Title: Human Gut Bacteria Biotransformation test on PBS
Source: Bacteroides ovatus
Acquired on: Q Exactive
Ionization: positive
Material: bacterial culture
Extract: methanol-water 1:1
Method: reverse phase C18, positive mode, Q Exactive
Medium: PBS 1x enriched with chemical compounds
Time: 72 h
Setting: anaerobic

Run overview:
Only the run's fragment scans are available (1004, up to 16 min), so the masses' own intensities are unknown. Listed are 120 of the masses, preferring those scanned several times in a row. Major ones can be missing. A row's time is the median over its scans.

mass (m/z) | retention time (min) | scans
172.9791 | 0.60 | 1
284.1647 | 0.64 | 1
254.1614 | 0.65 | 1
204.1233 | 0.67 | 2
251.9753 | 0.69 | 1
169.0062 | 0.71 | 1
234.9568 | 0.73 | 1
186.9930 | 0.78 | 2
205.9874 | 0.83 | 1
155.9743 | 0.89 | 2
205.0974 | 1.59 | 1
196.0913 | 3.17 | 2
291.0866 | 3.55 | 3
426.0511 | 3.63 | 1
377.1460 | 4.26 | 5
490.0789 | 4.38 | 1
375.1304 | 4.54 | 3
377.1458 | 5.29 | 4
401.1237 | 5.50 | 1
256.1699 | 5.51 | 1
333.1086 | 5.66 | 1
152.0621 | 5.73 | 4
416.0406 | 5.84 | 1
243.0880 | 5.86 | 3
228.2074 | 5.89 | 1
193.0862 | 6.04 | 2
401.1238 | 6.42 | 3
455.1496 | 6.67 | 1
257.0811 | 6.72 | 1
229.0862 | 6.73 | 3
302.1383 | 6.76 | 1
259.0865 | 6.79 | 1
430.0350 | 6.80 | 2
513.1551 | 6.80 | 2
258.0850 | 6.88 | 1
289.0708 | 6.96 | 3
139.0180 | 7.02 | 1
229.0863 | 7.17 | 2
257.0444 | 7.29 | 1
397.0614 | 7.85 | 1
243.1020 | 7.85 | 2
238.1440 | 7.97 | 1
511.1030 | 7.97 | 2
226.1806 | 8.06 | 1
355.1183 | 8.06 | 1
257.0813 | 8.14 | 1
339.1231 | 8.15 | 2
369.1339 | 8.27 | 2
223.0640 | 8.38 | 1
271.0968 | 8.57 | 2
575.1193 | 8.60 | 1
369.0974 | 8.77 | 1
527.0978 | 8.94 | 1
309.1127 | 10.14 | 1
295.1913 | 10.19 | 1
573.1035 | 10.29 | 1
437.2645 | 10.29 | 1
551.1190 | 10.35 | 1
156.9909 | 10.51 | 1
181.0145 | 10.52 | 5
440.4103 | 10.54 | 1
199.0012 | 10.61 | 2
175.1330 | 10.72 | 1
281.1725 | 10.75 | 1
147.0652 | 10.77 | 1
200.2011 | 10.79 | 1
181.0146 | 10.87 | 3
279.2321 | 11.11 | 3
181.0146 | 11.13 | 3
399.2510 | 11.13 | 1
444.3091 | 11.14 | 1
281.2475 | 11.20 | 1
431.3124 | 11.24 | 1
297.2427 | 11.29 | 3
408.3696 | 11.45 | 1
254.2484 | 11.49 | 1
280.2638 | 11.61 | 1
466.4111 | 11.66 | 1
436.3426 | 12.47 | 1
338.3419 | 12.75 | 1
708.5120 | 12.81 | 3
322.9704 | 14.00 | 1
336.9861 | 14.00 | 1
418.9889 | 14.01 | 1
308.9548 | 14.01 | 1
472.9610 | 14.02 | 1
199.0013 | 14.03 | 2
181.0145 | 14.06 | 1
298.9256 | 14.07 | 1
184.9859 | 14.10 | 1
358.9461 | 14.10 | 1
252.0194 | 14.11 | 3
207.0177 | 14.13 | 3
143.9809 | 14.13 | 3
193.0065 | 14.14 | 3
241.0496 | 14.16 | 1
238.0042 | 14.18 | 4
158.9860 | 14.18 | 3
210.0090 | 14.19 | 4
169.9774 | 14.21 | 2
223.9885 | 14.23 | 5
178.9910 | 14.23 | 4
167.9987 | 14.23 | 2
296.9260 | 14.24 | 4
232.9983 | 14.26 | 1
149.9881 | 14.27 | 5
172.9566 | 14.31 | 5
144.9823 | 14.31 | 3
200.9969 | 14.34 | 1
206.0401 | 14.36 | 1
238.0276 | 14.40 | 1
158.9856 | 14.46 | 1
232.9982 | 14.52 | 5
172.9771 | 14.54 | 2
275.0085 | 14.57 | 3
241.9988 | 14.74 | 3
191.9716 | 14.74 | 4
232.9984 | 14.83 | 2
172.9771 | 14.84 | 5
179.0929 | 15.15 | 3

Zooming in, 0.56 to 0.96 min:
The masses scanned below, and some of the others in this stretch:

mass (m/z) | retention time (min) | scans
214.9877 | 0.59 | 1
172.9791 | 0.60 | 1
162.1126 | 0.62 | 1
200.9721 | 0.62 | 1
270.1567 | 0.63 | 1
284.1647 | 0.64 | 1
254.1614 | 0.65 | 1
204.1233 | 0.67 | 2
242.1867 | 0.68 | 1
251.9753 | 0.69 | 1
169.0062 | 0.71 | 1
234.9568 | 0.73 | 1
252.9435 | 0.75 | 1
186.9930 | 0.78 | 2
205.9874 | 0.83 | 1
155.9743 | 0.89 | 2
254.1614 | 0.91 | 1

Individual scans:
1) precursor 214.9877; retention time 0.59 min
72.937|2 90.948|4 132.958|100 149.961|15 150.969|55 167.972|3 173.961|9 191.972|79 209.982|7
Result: Reads as inorganic or metal-containing ion. Estimated probability 0.80.

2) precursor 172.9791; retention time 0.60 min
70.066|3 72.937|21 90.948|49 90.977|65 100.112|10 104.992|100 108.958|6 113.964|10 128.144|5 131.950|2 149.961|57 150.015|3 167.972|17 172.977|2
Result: Not annotated.

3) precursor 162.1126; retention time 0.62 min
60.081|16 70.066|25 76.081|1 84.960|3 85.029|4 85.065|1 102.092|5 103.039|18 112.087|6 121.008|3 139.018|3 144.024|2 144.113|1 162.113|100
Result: Composition C7H16NO3+; not identified further. This scan alone may not settle the call. Estimated probability 0.98.
Peak assignments:
- 60.081 = C3H10N+
- 70.066 = C4H8N+ (loss of C3H8O3)
- 85.029 = C4H5O2+
- 85.065 = C5H9O+ (loss of C2H7NO2)
- 102.092 = C5H12NO+ (loss of C2H4O2)
- 103.039 = C4H7O3+ (loss of C3H9N)
- 162.113 = precursor

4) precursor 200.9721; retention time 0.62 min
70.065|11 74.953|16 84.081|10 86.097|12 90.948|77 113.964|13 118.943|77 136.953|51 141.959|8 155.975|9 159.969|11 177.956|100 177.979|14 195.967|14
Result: Reads as inorganic or metal-containing ion. Estimated probability 0.80.

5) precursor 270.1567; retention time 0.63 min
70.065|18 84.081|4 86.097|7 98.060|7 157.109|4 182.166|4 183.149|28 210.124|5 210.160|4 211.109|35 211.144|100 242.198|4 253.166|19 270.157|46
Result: Likely formula C11H19N5O3 ([M+H]+, ion C11H20N5O3+).

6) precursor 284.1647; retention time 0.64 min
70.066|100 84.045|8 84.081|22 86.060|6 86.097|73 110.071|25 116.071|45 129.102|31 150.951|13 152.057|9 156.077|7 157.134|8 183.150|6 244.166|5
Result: Best ion formula, uncertain: C18H22NO2+. This spectrum alone may not be enough to confirm it. Estimated probability 0.56.
Peak assignments:
- 70.066 = C4H8N+
- 84.045 = C4H6NO+
- 84.081 = C5H10N+
- 86.060 = C4H8NO+
- 86.097 = C5H12N+
- 116.071 = C5H10NO2+

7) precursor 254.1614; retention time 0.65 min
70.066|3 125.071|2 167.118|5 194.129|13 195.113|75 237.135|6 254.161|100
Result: Tentatively Verpacamide A, NC(N)=NCCCC1NC(=O)C2CCCN2C1=O or a related isomer (C11H19N5O2, [M+H]+). Estimated probability 0.60. Likely class: Carboxylic acids and derivatives.
Peak assignments:
- 167.118 = C9H15N2O+ (loss of C2H5N3O)
- 194.129 = C10H16N3O+ (loss of CH4N2O)
- 195.113 = C10H15N2O2+ (loss of CH5N3)
- 237.135 = C11H17N4O2+ (loss of NH3)
- 254.161 = precursor

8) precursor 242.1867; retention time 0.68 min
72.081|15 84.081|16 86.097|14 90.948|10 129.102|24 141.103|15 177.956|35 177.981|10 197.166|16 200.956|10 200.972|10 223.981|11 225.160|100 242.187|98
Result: Best ion formula, uncertain: C12H24N3O2+. Estimated probability 0.79.
Possible structures (probability):
- 0.16 3-(4-aminobutyl)-6-(2-methylpropyl)piperazine-2,5-dione, CC(C)CC1NC(=O)C(CCCCN)NC1=O as [M+H]+
- 0.07 H-Lys-Leu-OH, CC(C)CC(NC(=O)C(N)CCCCN)C(=O)O as [M+H-H2O]+
- 0.03 3-(4-aminobutyl)-6-[(2S)-butan-2-yl]piperazine-2,5-dione, CCC(C)C1NC(=O)C(CCCCN)NC1=O as [M+H]+ (in silico)
- 0.74 not listed
Peak assignments:
- 72.081 = C4H10N+
- 84.081 = C5H10N+
- 86.097 = C5H12N+
- 129.102 = C6H13N2O+
- 141.103 = C7H13N2O+
- 197.166 = C11H21N2O+ (loss of CH3NO)
- 225.160 = C12H21N2O2+ (loss of NH3)
- 242.187 = precursor

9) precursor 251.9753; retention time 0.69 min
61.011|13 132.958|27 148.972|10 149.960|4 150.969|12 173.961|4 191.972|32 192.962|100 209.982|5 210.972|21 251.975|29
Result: Reads as inorganic or metal-containing ion. Estimated probability 0.80.

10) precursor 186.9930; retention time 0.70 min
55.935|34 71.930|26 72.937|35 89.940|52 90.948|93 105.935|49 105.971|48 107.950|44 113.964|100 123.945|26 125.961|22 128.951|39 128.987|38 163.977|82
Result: Reads as inorganic or metal-containing ion. Estimated probability 0.80.

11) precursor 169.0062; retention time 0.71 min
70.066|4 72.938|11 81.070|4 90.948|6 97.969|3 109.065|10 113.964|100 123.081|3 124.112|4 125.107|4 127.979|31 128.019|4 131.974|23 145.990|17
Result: Reads as iron adduct ion (FeC5H9N2O+). Estimated probability 0.93.

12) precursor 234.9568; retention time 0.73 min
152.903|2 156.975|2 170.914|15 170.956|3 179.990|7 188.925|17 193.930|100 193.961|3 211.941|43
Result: Reads as inorganic or metal-containing ion. Estimated probability 0.80.

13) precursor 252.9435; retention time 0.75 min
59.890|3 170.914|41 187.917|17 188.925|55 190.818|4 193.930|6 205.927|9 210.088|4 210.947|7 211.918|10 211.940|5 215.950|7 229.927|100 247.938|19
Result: Reads as inorganic or metal-containing ion. Estimated probability 0.80.

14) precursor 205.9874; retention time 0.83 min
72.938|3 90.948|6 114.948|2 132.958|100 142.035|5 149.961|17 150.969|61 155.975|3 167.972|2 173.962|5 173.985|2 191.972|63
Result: Reads as inorganic or metal-containing ion. Estimated probability 0.80.

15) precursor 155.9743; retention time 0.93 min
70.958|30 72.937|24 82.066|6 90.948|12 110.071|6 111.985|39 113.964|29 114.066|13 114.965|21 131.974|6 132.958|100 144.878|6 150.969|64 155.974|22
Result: Reads as inorganic or metal-containing ion. Estimated probability 0.80.

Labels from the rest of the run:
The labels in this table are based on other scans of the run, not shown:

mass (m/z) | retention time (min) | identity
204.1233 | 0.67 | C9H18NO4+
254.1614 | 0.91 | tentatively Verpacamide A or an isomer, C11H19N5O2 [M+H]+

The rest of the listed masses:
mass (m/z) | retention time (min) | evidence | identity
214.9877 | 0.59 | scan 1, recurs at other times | probably an inorganic or metal-containing ion (perhaps background, or a peak's tail)
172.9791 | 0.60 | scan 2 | unassigned
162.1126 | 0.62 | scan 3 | probably C7H16NO3+
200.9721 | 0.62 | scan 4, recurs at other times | probably an inorganic or metal-containing ion (perhaps background, or a peak's tail)
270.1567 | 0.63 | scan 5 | probably C11H19N5O3 [M+H]+
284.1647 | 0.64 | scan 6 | tentatively C18H22NO2+
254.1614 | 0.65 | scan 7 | tentatively Verpacamide A or an isomer, C11H19N5O2 [M+H]+
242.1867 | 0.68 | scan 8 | tentatively C12H24N3O2+
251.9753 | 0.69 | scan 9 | probably an inorganic or metal-containing ion
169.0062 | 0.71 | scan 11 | probably an iron adduct ion
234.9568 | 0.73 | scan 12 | probably an inorganic or metal-containing ion
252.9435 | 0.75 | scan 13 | probably an inorganic or metal-containing ion
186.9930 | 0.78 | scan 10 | probably an inorganic or metal-containing ion
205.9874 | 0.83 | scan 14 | probably an inorganic or metal-containing ion
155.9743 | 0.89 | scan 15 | probably an inorganic or metal-containing ion